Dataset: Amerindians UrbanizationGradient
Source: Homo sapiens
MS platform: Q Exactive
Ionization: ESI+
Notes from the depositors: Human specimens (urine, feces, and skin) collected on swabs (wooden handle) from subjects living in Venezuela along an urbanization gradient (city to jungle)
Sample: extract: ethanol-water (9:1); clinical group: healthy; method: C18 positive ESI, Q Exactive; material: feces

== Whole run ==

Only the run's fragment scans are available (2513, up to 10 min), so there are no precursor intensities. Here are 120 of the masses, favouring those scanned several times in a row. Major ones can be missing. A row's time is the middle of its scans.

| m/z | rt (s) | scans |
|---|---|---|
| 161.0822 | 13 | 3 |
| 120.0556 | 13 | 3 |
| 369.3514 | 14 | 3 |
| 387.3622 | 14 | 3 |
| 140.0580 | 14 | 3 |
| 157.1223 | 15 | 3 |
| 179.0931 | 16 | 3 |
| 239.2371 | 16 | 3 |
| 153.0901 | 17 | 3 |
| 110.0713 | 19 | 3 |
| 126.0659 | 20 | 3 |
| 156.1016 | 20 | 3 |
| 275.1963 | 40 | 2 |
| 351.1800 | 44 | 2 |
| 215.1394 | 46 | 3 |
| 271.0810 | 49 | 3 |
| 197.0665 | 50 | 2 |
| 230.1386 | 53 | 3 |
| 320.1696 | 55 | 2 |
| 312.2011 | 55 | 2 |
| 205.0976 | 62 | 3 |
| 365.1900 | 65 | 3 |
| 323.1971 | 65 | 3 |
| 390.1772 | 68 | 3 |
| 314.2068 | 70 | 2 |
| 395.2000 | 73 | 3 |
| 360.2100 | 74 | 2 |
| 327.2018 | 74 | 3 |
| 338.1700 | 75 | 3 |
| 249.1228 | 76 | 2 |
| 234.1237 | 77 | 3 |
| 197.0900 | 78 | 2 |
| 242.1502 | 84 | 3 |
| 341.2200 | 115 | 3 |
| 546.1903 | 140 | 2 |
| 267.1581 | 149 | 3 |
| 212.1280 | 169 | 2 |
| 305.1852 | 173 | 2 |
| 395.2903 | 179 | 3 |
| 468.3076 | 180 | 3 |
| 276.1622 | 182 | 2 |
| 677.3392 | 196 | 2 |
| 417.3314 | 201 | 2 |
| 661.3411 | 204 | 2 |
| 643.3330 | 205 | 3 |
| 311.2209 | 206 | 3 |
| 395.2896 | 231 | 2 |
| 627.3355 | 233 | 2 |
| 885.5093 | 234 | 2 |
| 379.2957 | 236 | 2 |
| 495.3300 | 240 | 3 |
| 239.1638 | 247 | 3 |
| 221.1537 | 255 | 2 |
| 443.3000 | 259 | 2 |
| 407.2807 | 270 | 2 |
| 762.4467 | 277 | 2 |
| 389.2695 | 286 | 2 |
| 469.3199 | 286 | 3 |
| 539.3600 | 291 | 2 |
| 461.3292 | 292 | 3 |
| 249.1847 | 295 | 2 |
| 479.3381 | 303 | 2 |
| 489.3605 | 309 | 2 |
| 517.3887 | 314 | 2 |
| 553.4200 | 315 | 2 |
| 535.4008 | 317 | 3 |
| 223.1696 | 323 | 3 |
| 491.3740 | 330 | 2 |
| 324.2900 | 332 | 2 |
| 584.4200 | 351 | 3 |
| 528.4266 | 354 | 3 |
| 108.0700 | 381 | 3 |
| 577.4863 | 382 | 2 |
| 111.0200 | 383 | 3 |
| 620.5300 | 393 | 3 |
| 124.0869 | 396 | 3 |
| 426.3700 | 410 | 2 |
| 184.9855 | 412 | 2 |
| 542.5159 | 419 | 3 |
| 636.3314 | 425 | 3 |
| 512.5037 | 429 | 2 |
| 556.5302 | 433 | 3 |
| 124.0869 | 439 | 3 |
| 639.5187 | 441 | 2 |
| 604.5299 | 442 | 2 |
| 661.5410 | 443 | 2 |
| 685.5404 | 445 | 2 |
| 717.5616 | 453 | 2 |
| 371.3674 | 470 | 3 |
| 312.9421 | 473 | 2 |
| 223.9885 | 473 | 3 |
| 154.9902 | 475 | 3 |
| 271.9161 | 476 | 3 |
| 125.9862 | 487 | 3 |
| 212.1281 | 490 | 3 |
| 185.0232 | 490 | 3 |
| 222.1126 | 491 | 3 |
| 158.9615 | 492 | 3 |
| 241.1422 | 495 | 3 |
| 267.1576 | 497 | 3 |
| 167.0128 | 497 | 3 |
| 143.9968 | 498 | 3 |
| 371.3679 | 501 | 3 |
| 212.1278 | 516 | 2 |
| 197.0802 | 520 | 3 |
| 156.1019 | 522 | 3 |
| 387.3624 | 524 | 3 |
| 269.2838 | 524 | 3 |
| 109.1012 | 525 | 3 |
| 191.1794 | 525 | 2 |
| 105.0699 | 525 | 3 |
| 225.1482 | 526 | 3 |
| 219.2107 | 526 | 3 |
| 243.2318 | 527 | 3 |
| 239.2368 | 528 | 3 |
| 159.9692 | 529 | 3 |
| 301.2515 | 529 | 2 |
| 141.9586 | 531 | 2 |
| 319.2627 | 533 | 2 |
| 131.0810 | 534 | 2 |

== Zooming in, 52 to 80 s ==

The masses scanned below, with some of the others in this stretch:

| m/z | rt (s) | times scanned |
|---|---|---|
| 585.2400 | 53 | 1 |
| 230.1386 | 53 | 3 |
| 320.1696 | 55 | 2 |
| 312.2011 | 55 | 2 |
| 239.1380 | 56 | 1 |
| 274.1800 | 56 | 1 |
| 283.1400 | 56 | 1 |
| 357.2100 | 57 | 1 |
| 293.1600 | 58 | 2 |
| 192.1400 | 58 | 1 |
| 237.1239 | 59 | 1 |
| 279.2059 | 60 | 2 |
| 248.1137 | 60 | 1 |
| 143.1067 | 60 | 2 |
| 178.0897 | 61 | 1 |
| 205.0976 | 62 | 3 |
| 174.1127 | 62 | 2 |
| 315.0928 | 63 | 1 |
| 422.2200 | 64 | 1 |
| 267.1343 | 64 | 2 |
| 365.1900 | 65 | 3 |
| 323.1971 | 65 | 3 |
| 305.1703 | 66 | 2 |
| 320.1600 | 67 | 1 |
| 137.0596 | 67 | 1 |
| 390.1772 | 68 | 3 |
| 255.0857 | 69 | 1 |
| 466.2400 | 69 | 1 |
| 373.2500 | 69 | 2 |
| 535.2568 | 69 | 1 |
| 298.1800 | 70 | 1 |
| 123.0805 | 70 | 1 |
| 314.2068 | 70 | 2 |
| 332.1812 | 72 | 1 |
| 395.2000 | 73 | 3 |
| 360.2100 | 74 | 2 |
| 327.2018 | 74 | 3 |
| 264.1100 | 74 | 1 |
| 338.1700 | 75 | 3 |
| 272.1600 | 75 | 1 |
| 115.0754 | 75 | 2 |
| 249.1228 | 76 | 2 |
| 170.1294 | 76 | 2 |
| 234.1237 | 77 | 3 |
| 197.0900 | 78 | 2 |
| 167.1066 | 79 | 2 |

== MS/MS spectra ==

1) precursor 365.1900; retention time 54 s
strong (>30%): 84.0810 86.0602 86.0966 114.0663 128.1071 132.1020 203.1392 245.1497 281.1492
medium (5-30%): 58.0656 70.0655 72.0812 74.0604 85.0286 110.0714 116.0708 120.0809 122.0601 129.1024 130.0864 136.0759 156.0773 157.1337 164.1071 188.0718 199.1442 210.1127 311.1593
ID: Ion C15H29N2O8+, likely [M+H]+ of C15H28N2O8; structure open. Class: Carboxylic acids and derivatives.
Peak formulas, by exact mass: 311.1593 C15H23N2O5+ (loss of 3 H2O) | 281.1492 C14H21N2O4+ | 245.1497 C11H21N2O4+ | 203.1392 C9H19N2O3+ | 199.1442 C10H19N2O2+ | 188.0718 C11H10NO2+ | 164.1071 C10H14NO+ | 157.1337 C8H17N2O+ | 136.0759 C8H10NO+ | 132.1020 C6H14NO2+ | 130.0864 C6H12NO2+ | 129.1024 C6H13N2O+ | 128.1071 C7H14NO+ | 122.0601 C7H8NO+ | 120.0809 C8H10N+ | 86.0966 C5H12N+ | 86.0602 C4H8NO+ | 85.0286 C4H5O2+ | 84.0810 C5H10N+ | 74.0604 C3H8NO+ | 72.0812 C4H10N+ | 70.0655 C4H8N+ | 58.0656 C3H8N+

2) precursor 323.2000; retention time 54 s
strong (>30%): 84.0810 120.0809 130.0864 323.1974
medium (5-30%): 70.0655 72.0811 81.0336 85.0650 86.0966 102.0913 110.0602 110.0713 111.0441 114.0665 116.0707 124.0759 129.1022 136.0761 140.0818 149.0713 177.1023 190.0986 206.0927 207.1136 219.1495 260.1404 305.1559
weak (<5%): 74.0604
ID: Low-mass fragments fit 120.0809 C8H10N+, 116.0707 C5H10NO2+, 86.0966 C5H12N+, 84.0810 C5H10N+, 74.0604 C3H8NO+, 72.0811 C4H10N+, 70.0655 C4H8N+. Commonly read as 120.0809 (phenylalanine immonium), 86.0966 (leucine or isoleucine immonium), 84.0810 (lysine or pipecolate immonium), though other structures fit. No formula scored well. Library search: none.

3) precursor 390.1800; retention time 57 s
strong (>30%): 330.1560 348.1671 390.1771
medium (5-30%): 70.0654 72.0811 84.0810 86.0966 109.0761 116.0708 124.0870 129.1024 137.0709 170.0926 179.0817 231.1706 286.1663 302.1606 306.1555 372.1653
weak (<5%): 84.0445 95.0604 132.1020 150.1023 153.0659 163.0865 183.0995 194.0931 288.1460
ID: Low-mass fragments fit 150.1023 C8H12N3+, 116.0708 C5H10NO2+, 109.0761 C6H9N2+, 95.0604 C5H7N2+, 86.0966 C5H12N+, 84.0810 C5H10N+, 84.0445 C4H6NO+, 72.0811 C4H10N+, 70.0654 C4H8N+. Commonly read as 86.0966 (leucine or isoleucine immonium), 84.0810 (lysine or pipecolate immonium), 70.0654 (proline immonium), though other structures fit. No formula scored well. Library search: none.

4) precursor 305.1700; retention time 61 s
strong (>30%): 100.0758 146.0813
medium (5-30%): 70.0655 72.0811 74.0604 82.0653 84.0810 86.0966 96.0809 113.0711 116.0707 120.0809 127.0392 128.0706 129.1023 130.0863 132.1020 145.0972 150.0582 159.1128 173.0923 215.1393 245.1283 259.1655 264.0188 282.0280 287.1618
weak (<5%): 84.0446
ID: Ion C13H25N2O6+, likely [M+H]+ of C13H24N2O6; structure open. Class: Carboxylic acids and derivatives.
Candidates for C13H24N2O6 [M+H]+, with the chance of each: CCC(C)C(NC(=O)C(NC(C)C(=O)O)C(C)O)C(=O)O (in silico) 5% | CCC(C)C(NC(=O)C(C)NC(C(=O)O)C(C)O)C(=O)O (in silico) 5% | none of these 90%
Peak formulas, by exact mass: 287.1618 C13H23N2O5+ (loss of H2O) | 259.1655 C12H23N2O4+ (loss of CH2O2) | 215.1393 C10H19N2O3+ (loss of C3H6O3) | 173.0923 C7H13N2O3+ | 159.1128 C7H15N2O2+ | 146.0813 C6H12NO3+ | 145.0972 C6H13N2O2+ | 132.1020 C6H14NO2+ | 130.0863 C6H12NO2+ | 129.1023 C6H13N2O+ | 128.0706 C6H10NO2+ | 127.0392 C6H7O3+ | 120.0809 C8H10N+ | 116.0707 C5H10NO2+ | 113.0711 C5H9N2O+ | 100.0758 C5H10NO+ | 96.0809 C6H10N+ | 86.0966 C5H12N+ | 84.0810 C5H10N+ | 84.0446 C4H6NO+ | 82.0653 C5H8N+ | 74.0604 C3H8NO+ | 72.0811 C4H10N+ | 70.0655 C4H8N+

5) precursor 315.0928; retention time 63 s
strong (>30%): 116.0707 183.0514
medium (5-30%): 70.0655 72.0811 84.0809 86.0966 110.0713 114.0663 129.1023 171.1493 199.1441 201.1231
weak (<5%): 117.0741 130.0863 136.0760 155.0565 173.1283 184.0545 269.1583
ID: Losses from the precursor: C5H8O4 to 183.0514. Low-mass fragments fit 116.0707 C5H10NO2+, 86.0966 C5H12N+, 84.0809 C5H10N+, 72.0811 C4H10N+, 70.0655 C4H8N+. Commonly read as 84.0809 (lysine or pipecolate immonium), 70.0655 (proline immonium), though other structures fit. Ranked ion formulas (unconfirmed): C11H15N4O7+ 0.16. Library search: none.

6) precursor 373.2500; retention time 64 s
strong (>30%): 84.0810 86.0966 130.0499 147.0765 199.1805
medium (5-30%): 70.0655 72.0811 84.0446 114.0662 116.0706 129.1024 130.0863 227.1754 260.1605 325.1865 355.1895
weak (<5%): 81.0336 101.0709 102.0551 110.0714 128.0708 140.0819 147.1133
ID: Low-mass fragments fit 147.0765 C5H11N2O3+, 130.0499 C5H8NO3+, 116.0706 C5H10NO2+, 86.0966 C5H12N+, 84.0810 C5H10N+, 84.0446 C4H6NO+, 72.0811 C4H10N+, 70.0655 C4H8N+. Commonly read as 86.0966 (leucine or isoleucine immonium), 84.0810 (lysine or pipecolate immonium), 70.0655 (proline immonium), though other structures fit. Ranked ion formulas (unconfirmed): C22H33N2O3+ 0.09. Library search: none.

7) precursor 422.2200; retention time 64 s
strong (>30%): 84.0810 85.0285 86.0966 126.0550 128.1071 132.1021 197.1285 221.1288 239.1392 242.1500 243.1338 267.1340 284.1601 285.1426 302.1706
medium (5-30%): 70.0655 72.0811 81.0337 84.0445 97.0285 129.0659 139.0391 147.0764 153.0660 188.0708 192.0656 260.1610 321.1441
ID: Low-mass fragments fit 147.0764 C5H11N2O3+, 129.0659 C5H9N2O2+, 86.0966 C5H12N+, 85.0285 C4H5O2+, 84.0810 C5H10N+, 84.0445 C4H6NO+, 72.0811 C4H10N+, 70.0655 C4H8N+. Commonly read as 86.0966 (leucine or isoleucine immonium), 84.0810 (lysine or pipecolate immonium), 84.0445 (glutamate or glutamine fragment), though other structures fit. No formula scored well. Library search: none.

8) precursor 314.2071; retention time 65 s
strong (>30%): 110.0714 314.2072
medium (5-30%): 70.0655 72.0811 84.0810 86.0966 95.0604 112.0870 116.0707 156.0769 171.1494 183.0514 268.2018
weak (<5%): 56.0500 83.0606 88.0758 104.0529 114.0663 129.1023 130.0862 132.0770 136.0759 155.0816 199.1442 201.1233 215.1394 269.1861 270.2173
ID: Ion formula C15H28N3O4+; adduct and structure open.
Peak formulas, by exact mass: 314.2072 C15H28N3O4+ (precursor) | 270.2173 C14H28N3O2+ (loss of CO2) | 269.1861 C14H25N2O3+ (loss of CH3NO) | 268.2018 C14H26N3O2+ (loss of CH2O2) | 215.1394 C10H19N2O3+ (loss of C5H9NO) | 201.1233 C9H17N2O3+ | 199.1442 C10H19N2O2+ | 171.1494 C9H19N2O+ | 156.0769 C6H10N3O2+ | 155.0816 C7H11N2O2+ | 136.0759 C8H10NO+ | 132.0770 C4H10N3O2+ | 130.0862 C6H12NO2+ | 129.1023 C6H13N2O+ | 116.0707 C5H10NO2+ | 114.0663 C4H8N3O+ | 112.0870 C5H10N3+ | 110.0714 C5H8N3+ | 95.0604 C5H7N2+ | 88.0758 C4H10NO+ | 86.0966 C5H12N+ | 84.0810 C5H10N+ | 83.0606 C4H7N2+ | 72.0811 C4H10N+ | 70.0655 C4H8N+ | 56.0500 C3H6N+

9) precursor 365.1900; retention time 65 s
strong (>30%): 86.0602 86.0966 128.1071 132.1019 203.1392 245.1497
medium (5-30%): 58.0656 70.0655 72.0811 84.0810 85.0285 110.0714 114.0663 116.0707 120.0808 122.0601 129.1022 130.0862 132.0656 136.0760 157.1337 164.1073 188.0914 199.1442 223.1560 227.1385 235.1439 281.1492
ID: Ion C15H29N2O8+, likely [M+H]+ of C15H28N2O8; structure open. Class: Carboxylic acids and derivatives.
Peak formulas, by exact mass: 281.1492 C14H21N2O4+ | 245.1497 C11H21N2O4+ | 235.1439 C13H19N2O2+ | 227.1385 C11H19N2O3+ | 203.1392 C9H19N2O3+ | 199.1442 C10H19N2O2+ | 188.0914 C8H14NO4+ | 164.1073 C10H14NO+ | 157.1337 C8H17N2O+ | 136.0760 C8H10NO+ | 132.1019 C6H14NO2+ | 132.0656 C5H10NO3+ | 130.0862 C6H12NO2+ | 129.1022 C6H13N2O+ | 128.1071 C7H14NO+ | 122.0601 C7H8NO+ | 120.0808 C8H10N+ | 116.0707 C5H10NO2+ | 86.0966 C5H12N+ | 86.0602 C4H8NO+ | 85.0285 C4H5O2+ | 84.0810 C5H10N+ | 72.0811 C4H10N+ | 70.0655 C4H8N+ | 58.0656 C3H8N+

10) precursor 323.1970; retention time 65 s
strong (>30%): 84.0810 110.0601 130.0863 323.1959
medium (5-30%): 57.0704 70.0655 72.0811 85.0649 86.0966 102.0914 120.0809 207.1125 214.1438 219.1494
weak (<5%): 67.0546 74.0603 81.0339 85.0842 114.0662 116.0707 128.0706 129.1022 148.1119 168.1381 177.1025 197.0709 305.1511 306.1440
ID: Best ion formula, uncertain: C17H27N2O4+.
Peak formulas, by exact mass: 323.1959 C17H27N2O4+ (precursor) | 219.1494 C13H19N2O+ | 214.1438 C11H20NO3+ | 207.1125 C11H15N2O2+ | 177.1025 C10H13N2O+ | 168.1381 C10H18NO+ | 130.0863 C6H12NO2+ | 129.1022 C6H13N2O+ | 120.0809 C8H10N+ | 116.0707 C5H10NO2+ | 110.0601 C6H8NO+ | 102.0914 C5H12NO+ | 86.0966 C5H12N+ | 85.0649 C5H9O+ | 84.0810 C5H10N+ | 81.0339 C5H5O+ | 72.0811 C4H10N+ | 70.0655 C4H8N+ | 67.0546 C5H7+ | 57.0704 C4H9+

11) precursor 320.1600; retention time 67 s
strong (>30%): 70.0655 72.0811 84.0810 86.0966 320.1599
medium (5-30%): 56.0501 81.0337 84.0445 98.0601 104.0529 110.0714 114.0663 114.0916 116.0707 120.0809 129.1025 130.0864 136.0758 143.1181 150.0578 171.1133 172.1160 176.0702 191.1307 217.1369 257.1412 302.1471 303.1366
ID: Best ion formula, uncertain: C16H22N3O4+. Another ion of the same compound would help confirm this.
Peak formulas, by exact mass: 320.1599 C16H22N3O4+ (precursor) | 191.1307 C12H17NO+• | 176.0702 C10H10NO2+ | 171.1133 C8H15N2O2+ | 143.1181 C7H15N2O+ | 136.0758 C8H10NO+ | 130.0864 C6H12NO2+ | 129.1025 C6H13N2O+ | 120.0809 C8H10N+ | 116.0707 C5H10NO2+ | 114.0916 C6H12NO+ | 114.0663 C4H8N3O+ | 110.0714 C5H8N3+ | 98.0601 C5H8NO+ | 86.0966 C5H12N+ | 84.0810 C5H10N+ | 84.0445 C4H6NO+ | 81.0337 C5H5O+ | 72.0811 C4H10N+ | 70.0655 C4H8N+ | 56.0501 C3H6N+

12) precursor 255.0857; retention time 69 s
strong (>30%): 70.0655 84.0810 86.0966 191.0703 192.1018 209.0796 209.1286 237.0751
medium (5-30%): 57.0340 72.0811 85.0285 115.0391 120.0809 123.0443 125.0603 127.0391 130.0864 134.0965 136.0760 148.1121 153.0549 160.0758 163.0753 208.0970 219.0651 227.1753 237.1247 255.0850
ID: Losses from the precursor: H2O to 237.0751, CH2O2 to 209.0796, CH2O2 + H2O to 191.0703, C5H8O4 to 123.0443. Low-mass fragments fit 134.0965 C9H12N+, 125.0603 C7H9O2+, 120.0809 C8H10N+, 115.0391 C5H7O3+, 85.0285 C4H5O2+, 84.0810 C5H10N+, 72.0811 C4H10N+, 70.0655 C4H8N+, 57.0340 C3H5O+. Commonly read as 120.0809 (phenylalanine immonium), 84.0810 (lysine or pipecolate immonium), 70.0655 (proline immonium), though other structures fit. No formula scored well. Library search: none.

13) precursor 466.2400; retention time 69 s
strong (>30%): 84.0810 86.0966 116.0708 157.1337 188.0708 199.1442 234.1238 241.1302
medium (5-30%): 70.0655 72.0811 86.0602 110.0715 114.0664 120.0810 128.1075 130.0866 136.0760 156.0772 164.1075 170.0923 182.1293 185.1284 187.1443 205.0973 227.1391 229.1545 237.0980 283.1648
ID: Low-mass fragments fit 164.1075 C10H14NO+, 130.0866 C6H12NO2+, 128.1075 C7H14NO+, 120.0810 C8H10N+, 116.0708 C5H10NO2+, 86.0966 C5H12N+, 86.0602 C4H8NO+, 84.0810 C5H10N+, 72.0811 C4H10N+, 70.0655 C4H8N+. Commonly read as 86.0966 (leucine or isoleucine immonium), 84.0810 (lysine or pipecolate immonium), 70.0655 (proline immonium), though other structures fit. No formula scored well. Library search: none.

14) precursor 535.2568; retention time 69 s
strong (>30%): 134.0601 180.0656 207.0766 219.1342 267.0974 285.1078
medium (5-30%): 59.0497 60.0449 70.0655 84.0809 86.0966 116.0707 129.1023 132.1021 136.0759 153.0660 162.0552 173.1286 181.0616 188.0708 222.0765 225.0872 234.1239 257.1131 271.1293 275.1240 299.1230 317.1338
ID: Low-mass fragments fit 116.0707 C5H10NO2+, 86.0966 C5H12N+, 84.0809 C5H10N+, 70.0655 C4H8N+, 60.0449 C2H6NO+, 59.0497 C3H7O+. Commonly read as 86.0966 (leucine or isoleucine immonium), though other structures fit. No formula scored well. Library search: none.

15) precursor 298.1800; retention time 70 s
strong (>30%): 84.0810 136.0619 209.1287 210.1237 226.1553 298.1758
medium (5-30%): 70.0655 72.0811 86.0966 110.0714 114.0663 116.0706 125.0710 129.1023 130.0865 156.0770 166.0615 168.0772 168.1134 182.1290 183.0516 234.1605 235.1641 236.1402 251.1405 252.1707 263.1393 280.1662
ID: Low-mass fragments fit 116.0706 C5H10NO2+, 86.0966 C5H12N+, 84.0810 C5H10N+, 72.0811 C4H10N+, 70.0655 C4H8N+. Commonly read as 86.0966 (leucine or isoleucine immonium), 84.0810 (lysine or pipecolate immonium), 70.0655 (proline immonium), though other structures fit. No formula scored well. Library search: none.

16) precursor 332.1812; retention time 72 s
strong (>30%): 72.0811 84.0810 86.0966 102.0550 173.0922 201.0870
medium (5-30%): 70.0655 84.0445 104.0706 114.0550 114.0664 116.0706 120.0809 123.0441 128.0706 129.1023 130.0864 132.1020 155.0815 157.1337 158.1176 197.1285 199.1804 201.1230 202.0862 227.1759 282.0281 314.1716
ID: Ion C14H26N3O6+, likely [M+H]+ of C14H25N3O6; structure open.
Candidates for C14H25N3O6 [M+H]+, with the chance of each: Glu-Ala-Leu, CC(C)CC(NC(=O)C(C)NC(=O)C(N)CCC(=O)O)C(=O)O 17% | Glu-Ala-Ile, CCC(C)C(NC(=O)C(C)NC(=O)C(N)CCC(=O)O)C(=O)O 12% | none of these 71%
Peak formulas, by exact mass: 314.1716 C14H24N3O5+ (loss of H2O) | 227.1759 C12H23N2O2+ | 202.0862 C12H12NO2+ | 201.1230 C9H17N2O3+ | 201.0870 C8H13N2O4+ | 199.1804 C11H23N2O+ | 197.1285 C10H17N2O2+ | 173.0922 C7H13N2O3+ | 158.1176 C8H16NO2+ | 157.1337 C8H17N2O+ | 155.0815 C7H11N2O2+ | 132.1020 C6H14NO2+ | 130.0864 C6H12NO2+ | 129.1023 C6H13N2O+ | 128.0706 C6H10NO2+ | 123.0441 C7H7O2+ | 120.0809 C8H10N+ | 116.0706 C5H10NO2+ | 114.0664 C4H8N3O+ | 114.0550 C5H8NO2+ | 104.0706 C4H10NO2+ | 102.0550 C4H8NO2+ | 86.0966 C5H12N+ | 84.0810 C5H10N+ | 84.0445 C4H6NO+ | 72.0811 C4H10N+ | 70.0655 C4H8N+

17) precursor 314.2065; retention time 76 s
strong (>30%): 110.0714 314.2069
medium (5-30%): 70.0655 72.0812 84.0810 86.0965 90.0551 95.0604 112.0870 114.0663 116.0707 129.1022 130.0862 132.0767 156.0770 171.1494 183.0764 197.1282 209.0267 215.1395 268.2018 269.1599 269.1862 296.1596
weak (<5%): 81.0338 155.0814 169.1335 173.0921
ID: Ion C15H28N3O4+, likely [M+H]+ of C15H27N3O4; structure open.
Candidates for C15H27N3O4 [M+H]+, with the chance of each: Val-Val-Pro, CC(C)C(N)C(=O)NC(C(=O)N1CCCC1C(=O)O)C(C)C 25% | Pro-Val-Val, CC(C)C(NC(=O)C(NC(=O)C1CCCN1)C(C)C)C(=O)O 9% | none of these 66%
Peak formulas, by exact mass: 314.2069 C15H28N3O4+ (precursor) | 269.1862 C14H25N2O3+ (loss of CH3NO) | 268.2018 C14H26N3O2+ (loss of CH2O2) | 215.1395 C10H19N2O3+ (loss of C5H9NO) | 197.1282 C10H17N2O2+ | 183.0764 C8H11N2O3+ | 173.0921 C7H13N2O3+ | 171.1494 C9H19N2O+ | 169.1335 C9H17N2O+ | 156.0770 C6H10N3O2+ | 155.0814 C7H11N2O2+ | 132.0767 C4H10N3O2+ | 130.0862 C6H12NO2+ | 129.1022 C6H13N2O+ | 116.0707 C5H10NO2+ | 114.0663 C4H8N3O+ | 112.0870 C5H10N3+ | 110.0714 C5H8N3+ | 95.0604 C5H7N2+ | 90.0551 C3H8NO2+ | 86.0965 C5H12N+ | 84.0810 C5H10N+ | 81.0338 C5H5O+ | 72.0812 C4H10N+ | 70.0655 C4H8N+

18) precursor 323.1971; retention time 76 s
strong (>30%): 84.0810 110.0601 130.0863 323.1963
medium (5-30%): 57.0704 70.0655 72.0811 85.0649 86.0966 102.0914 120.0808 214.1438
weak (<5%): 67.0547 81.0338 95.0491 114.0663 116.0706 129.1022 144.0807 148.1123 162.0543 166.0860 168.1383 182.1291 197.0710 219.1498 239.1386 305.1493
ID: Best ion formula, uncertain: C17H27N2O4+.
Peak formulas, by exact mass: 323.1963 C17H27N2O4+ (precursor) | 219.1498 C13H19N2O+ | 214.1438 C11H20NO3+ | 168.1383 C10H18NO+ | 166.0860 C9H12NO2+ | 148.1123 C10H14N+ | 144.0807 C10H10N+ | 130.0863 C6H12NO2+ | 129.1022 C6H13N2O+ | 120.0808 C8H10N+ | 116.0706 C5H10NO2+ | 110.0601 C6H8NO+ | 102.0914 C5H12NO+ | 86.0966 C5H12N+ | 85.0649 C5H9O+ | 84.0810 C5H10N+ | 81.0338 C5H5O+ | 72.0811 C4H10N+ | 70.0655 C4H8N+ | 67.0547 C5H7+ | 57.0704 C4H9+

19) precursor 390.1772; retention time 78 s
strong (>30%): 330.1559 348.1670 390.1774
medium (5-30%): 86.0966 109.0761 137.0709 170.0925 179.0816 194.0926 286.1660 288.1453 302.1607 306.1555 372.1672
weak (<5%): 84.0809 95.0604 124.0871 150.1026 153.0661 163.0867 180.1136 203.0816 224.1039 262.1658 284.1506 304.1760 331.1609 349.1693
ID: Losses from the precursor: H2O to 372.1672, C2H2O to 348.1670, C2H4O2 to 330.1559. Low-mass fragments fit 109.0761 C6H9N2+, 95.0604 C5H7N2+, 86.0966 C5H12N+, 84.0809 C5H10N+. Commonly read as 86.0966 (leucine or isoleucine immonium), though other structures fit. Ranked ion formulas (unconfirmed): C18H24N5O5+ 0.48. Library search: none.

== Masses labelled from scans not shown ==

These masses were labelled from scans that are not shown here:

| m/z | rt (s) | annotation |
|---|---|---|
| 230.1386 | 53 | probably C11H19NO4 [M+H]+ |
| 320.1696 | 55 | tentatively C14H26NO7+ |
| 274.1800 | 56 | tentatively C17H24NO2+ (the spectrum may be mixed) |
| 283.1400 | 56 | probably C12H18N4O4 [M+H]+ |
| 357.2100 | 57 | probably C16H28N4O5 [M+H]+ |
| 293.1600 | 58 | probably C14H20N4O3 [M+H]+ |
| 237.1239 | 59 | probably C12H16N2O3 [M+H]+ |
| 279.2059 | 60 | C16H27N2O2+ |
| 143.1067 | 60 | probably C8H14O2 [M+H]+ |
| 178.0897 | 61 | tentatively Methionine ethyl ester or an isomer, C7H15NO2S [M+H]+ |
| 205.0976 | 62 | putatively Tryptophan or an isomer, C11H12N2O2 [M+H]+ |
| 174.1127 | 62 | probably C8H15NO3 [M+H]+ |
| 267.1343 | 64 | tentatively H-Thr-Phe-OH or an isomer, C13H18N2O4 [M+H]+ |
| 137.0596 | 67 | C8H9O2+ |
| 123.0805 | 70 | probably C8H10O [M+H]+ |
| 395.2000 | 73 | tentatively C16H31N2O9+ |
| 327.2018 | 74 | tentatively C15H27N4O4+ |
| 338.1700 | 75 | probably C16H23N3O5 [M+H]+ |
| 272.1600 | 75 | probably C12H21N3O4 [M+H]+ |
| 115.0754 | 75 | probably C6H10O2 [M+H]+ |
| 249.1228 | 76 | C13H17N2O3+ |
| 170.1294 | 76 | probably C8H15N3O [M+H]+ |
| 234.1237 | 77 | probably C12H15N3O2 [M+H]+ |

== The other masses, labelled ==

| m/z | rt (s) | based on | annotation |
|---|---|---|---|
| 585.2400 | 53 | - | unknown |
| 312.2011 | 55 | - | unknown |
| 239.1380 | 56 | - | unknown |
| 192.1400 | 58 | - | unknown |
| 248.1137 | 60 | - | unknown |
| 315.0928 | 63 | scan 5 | unknown |
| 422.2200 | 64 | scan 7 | unknown |
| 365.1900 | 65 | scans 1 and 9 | probably C15H28N2O8 [M+H]+ |
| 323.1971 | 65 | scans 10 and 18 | tentatively C17H27N2O4+ |
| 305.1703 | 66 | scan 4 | probably C13H24N2O6 [M+H]+ |
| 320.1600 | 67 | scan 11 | tentatively C16H22N3O4+ |
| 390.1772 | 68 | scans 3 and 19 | unknown |
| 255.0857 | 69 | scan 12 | unknown |
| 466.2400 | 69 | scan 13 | unknown |
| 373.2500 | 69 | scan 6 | unknown |
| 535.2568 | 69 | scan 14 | unknown |
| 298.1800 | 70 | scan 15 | unknown |
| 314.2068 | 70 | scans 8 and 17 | probably C15H27N3O4 [M+H]+ |
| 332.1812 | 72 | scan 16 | probably C14H25N3O6 [M+H]+ |
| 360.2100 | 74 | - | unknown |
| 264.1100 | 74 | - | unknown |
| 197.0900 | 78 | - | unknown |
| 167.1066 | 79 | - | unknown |